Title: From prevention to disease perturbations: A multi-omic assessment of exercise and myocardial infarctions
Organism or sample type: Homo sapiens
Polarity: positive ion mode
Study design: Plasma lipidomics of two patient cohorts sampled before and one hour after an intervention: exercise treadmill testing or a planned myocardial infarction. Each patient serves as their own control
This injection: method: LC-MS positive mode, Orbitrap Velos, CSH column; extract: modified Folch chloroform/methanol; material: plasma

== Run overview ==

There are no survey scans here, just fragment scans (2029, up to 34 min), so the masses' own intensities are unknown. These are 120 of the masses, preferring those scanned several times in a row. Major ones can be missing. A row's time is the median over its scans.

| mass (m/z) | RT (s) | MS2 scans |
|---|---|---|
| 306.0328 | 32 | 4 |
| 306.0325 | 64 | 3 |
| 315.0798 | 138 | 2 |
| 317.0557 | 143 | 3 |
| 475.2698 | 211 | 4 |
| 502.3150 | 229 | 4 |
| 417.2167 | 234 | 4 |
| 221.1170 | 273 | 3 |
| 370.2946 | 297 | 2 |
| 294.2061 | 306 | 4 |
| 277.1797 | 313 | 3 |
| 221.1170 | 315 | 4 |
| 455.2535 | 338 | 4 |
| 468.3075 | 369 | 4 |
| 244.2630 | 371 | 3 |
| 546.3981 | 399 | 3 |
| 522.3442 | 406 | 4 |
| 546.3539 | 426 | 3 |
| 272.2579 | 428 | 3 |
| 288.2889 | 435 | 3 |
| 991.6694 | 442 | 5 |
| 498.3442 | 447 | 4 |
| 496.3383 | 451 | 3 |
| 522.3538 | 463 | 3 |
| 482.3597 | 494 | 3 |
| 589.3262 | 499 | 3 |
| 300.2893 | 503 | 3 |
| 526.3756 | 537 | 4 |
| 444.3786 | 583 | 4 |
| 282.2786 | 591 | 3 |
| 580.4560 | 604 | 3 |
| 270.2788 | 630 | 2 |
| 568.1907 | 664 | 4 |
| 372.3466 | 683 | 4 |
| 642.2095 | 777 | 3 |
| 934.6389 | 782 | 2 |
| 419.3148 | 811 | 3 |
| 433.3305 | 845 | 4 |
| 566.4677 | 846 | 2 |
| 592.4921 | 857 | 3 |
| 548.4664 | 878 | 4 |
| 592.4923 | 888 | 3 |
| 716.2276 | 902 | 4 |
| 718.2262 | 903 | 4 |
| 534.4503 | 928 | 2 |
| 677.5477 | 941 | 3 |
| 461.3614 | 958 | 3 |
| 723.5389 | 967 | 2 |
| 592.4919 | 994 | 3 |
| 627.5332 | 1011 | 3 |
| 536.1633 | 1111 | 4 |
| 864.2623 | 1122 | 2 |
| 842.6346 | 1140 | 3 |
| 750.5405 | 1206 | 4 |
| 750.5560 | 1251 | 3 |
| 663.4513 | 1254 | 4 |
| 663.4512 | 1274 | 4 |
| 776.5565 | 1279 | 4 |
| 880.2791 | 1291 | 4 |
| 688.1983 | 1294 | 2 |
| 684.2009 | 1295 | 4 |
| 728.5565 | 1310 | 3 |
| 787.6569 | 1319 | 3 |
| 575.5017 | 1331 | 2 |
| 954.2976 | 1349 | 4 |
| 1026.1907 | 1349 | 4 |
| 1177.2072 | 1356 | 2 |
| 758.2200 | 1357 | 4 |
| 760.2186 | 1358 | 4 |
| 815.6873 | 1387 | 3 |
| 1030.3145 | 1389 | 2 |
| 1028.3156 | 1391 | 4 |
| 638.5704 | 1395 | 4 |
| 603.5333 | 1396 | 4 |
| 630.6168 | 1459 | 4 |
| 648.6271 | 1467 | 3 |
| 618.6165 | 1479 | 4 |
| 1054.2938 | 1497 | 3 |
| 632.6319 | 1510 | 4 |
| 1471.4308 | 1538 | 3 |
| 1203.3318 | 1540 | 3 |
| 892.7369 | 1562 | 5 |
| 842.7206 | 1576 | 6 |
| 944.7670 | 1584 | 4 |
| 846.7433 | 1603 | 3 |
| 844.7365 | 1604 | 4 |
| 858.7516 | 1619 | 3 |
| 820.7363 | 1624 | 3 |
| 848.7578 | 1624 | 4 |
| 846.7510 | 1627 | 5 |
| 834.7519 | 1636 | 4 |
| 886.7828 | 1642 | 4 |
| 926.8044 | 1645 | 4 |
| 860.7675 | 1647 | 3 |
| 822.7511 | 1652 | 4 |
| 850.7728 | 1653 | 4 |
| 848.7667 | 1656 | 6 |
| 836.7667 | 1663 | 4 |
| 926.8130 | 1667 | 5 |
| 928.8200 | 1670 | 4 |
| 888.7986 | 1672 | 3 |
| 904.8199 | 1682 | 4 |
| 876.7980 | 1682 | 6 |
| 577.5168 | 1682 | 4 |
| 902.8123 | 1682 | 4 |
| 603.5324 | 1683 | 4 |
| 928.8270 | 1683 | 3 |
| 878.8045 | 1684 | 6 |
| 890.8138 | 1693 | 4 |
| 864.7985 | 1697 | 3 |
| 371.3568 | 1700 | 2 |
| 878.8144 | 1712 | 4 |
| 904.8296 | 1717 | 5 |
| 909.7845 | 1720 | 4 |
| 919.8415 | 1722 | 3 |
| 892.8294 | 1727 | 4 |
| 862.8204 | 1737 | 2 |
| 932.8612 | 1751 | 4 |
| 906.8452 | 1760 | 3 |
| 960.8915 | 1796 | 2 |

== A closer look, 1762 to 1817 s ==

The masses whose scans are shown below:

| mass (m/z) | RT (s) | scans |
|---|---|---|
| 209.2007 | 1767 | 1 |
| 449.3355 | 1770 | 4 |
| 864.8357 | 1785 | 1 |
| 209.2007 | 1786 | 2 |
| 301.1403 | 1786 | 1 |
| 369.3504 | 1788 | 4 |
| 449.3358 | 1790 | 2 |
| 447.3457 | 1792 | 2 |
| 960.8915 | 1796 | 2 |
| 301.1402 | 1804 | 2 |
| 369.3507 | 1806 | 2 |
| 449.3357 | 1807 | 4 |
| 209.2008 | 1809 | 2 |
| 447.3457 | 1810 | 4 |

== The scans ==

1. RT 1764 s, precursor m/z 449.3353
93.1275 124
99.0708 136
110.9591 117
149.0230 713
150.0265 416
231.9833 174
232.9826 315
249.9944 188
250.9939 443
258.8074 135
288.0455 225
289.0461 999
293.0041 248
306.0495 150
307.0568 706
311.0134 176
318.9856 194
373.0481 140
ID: Best ion formula, uncertain: C26H45N2O4+. A better scan would help confirm this.

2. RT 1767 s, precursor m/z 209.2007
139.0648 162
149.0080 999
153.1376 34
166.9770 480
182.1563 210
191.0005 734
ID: Ion formula C13H25N2+; adduct and structure open. A better scan would help confirm this. Some main peaks are unassigned, so the spectrum may be mixed.

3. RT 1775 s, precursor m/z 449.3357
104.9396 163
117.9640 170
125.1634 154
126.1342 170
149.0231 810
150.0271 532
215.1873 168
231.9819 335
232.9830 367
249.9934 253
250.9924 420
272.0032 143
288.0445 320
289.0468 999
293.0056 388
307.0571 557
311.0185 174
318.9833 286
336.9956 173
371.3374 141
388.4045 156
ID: Best ion formula, uncertain: C26H45N2O4+. A better scan would help confirm this.

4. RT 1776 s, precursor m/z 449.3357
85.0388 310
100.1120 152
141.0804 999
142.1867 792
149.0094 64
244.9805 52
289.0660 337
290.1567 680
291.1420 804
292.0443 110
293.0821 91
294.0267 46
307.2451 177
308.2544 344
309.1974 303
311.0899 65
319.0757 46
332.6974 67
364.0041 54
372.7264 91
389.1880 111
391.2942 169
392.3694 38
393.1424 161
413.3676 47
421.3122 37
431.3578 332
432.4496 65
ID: Best ion formula, uncertain: C26H45N2O4+. A better scan would help confirm this. Some main peaks are unassigned, so the spectrum may be mixed.

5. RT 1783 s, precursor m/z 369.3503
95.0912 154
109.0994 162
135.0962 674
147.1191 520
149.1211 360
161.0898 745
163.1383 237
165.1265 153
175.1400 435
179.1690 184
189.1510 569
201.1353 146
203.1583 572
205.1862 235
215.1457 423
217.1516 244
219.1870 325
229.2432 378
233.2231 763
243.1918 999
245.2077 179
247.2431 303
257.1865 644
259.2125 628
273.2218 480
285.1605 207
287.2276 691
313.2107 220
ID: Ion formula C27H45+; adduct and structure open. A better scan would help confirm this. Some main peaks are unassigned, so the spectrum may be mixed.

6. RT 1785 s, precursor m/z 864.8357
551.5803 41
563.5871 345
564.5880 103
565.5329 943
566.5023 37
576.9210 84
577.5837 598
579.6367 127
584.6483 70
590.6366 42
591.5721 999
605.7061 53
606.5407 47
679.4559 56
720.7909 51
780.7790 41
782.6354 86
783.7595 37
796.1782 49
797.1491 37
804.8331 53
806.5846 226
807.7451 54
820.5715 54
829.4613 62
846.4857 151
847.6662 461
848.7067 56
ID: Best ion formula, uncertain: C55H110NO5+.

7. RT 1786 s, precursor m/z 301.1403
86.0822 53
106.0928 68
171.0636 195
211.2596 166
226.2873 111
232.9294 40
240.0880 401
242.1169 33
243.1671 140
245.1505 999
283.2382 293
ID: Best ion formula, uncertain: C16H22NaO4+. A better scan would help confirm this.

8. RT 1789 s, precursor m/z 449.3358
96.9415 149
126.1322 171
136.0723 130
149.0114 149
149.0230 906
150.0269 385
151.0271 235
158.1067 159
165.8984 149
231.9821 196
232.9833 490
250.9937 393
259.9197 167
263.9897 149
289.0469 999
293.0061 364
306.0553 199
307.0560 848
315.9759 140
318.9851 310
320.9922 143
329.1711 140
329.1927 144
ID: Best ion formula, uncertain: C26H45N2O4+. A better scan would help confirm this.

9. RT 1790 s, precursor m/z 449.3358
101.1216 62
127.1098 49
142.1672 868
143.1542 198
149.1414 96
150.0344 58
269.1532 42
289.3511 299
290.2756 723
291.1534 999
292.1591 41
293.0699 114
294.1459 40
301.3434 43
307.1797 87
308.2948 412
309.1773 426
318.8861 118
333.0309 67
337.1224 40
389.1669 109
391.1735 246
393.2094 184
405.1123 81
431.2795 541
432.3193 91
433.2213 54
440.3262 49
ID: Best ion formula, uncertain: C26H45N2O4+. A better scan would help confirm this. Some main peaks are unassigned, so the spectrum may be mixed.

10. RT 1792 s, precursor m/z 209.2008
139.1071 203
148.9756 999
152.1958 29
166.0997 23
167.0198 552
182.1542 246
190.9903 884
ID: Ion formula C13H25N2+; adduct and structure open. A better scan would help confirm this. Some main peaks are unassigned, so the spectrum may be mixed.

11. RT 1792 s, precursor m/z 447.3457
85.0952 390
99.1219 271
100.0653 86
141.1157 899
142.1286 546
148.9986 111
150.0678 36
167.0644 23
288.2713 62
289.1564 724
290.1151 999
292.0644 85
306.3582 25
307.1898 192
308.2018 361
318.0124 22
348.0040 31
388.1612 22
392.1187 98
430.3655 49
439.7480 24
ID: Best ion formula, uncertain: C28H47O4+. Some main peaks are unassigned, so the spectrum may be mixed.

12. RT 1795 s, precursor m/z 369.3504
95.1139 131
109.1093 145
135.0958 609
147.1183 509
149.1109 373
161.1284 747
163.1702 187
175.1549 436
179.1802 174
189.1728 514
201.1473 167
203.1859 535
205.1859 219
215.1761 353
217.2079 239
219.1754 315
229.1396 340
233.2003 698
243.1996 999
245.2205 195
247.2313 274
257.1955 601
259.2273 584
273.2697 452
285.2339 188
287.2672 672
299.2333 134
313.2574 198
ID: Best ion formula, uncertain: C27H45+. A better scan would help confirm this. Some main peaks are unassigned, so the spectrum may be mixed.

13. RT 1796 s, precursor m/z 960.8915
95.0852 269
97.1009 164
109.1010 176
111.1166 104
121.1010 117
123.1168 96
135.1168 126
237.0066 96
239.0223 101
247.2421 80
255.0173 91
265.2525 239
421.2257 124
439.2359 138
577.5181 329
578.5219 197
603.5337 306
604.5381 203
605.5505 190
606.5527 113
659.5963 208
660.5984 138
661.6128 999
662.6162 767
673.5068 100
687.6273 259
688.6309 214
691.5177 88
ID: Level 3: TG 58:2 | C61H114O6 | [M+NH4]+.
Annotated peaks: 687.6273: C45H83O4+; 661.6128: C43H81O4+; 659.5963: C43H79O4+; 605.5505: C39H73O4+; 603.5337: C39H71O4+; 577.5181: C37H69O4+; 265.2525: C18H33O+; 247.2421: C18H31+; 135.1168: C10H15+; 123.1168: C9H15+; 121.1010: C9H13+; 111.1166: C8H15+; 109.1010: C8H13+; 97.1009: C7H13+; 95.0852: C7H11+

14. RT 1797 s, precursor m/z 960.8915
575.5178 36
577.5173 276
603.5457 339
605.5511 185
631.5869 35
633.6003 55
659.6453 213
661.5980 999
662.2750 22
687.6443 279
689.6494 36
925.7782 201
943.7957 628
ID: Ion formula C61H118NO6+; adduct and structure open.

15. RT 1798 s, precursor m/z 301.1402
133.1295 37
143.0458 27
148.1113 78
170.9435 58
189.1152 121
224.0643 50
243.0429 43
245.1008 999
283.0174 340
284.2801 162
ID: Best ion formula, uncertain: C16H22NaO4+. A better scan would help confirm this.

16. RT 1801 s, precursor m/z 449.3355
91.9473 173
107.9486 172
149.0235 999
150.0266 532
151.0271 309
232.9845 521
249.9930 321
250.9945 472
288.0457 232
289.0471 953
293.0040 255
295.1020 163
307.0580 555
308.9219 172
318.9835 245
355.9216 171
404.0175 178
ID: Best ion formula, uncertain: C26H45N2O4+. A better scan would help confirm this.

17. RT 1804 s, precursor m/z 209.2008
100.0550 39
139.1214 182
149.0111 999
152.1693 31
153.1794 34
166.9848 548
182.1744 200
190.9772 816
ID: Ion formula C13H25N2+; adduct and structure open. A better scan would help confirm this. Some main peaks are unassigned, so the spectrum may be mixed.

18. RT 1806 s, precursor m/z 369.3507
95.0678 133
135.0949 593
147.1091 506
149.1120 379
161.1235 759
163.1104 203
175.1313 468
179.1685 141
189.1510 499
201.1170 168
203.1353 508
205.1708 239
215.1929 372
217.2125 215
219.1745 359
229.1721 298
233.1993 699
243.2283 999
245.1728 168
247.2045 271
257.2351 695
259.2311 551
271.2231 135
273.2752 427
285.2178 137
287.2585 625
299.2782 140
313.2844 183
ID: Ion formula C27H45+; adduct and structure open. A better scan would help confirm this. Some main peaks are unassigned, so the spectrum may be mixed.

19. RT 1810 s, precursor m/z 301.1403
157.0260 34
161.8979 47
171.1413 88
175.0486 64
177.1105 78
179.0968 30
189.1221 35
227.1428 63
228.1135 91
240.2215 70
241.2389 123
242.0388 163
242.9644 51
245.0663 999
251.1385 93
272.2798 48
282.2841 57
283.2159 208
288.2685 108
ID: Best ion formula, uncertain: C16H22NaO4+. A better scan would help confirm this.

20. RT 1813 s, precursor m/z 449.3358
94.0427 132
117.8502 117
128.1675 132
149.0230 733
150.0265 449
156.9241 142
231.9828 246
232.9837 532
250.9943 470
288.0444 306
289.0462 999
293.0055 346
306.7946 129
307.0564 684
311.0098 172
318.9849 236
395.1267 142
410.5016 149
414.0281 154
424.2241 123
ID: Best ion formula, uncertain: C26H45N2O4+. A better scan would help confirm this.

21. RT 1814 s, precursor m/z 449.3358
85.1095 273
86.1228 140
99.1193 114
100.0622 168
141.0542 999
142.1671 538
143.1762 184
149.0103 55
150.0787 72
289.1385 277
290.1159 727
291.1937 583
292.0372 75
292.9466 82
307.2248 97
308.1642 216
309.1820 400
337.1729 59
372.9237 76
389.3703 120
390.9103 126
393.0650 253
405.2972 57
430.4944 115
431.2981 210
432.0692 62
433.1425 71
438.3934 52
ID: Best ion formula, uncertain: C26H45N2O4+. Some main peaks are unassigned, so the spectrum may be mixed.

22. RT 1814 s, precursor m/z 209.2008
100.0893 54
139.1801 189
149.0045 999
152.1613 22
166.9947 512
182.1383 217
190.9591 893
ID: Ion formula C13H25N2+; adduct and structure open. A better scan would help confirm this. Some main peaks are unassigned, so the spectrum may be mixed.

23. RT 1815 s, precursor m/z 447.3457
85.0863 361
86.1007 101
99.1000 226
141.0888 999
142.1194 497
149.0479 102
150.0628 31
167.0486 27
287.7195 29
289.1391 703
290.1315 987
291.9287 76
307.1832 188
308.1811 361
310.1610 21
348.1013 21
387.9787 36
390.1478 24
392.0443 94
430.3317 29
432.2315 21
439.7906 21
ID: Best ion formula, uncertain: C28H47O4+. A better scan would help confirm this. Some main peaks are unassigned, so the spectrum may be mixed.

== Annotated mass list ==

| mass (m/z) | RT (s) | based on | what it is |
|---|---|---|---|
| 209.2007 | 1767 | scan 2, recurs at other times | probably C13H25N2+ (the spectrum may be mixed) (perhaps background, or a peak's tail) |
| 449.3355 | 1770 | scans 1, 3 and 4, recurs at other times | tentatively C26H45N2O4+ (perhaps background, or a peak's tail) |
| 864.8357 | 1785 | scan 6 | tentatively C55H110NO5+ |
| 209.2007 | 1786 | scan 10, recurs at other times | probably C13H25N2+ (the spectrum may be mixed) (perhaps background, or a peak's tail) |
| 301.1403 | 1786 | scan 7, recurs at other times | tentatively C16H22NaO4+ (perhaps background, or a peak's tail) |
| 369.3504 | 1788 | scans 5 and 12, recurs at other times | probably C27H45+ (the spectrum may be mixed) (perhaps background, or a peak's tail) |
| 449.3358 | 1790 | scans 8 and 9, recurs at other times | tentatively C26H45N2O4+ (perhaps background, or a peak's tail) |
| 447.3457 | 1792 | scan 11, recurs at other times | tentatively C28H47O4+ (the spectrum may be mixed) (perhaps background, or a peak's tail) |
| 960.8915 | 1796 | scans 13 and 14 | TG 58:2, C61H114O6 [M+NH4]+ |
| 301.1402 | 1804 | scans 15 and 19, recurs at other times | tentatively C16H22NaO4+ (perhaps background, or a peak's tail) |
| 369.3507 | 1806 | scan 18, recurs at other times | probably C27H45+ (the spectrum may be mixed) (perhaps background, or a peak's tail) |
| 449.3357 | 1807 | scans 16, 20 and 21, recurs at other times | tentatively C26H45N2O4+ (perhaps background, or a peak's tail) |
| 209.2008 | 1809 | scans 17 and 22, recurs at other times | probably C13H25N2+ (the spectrum may be mixed) (perhaps background, or a peak's tail) |
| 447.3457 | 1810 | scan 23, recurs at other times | tentatively C28H47O4+ (the spectrum may be mixed) (perhaps background, or a peak's tail) |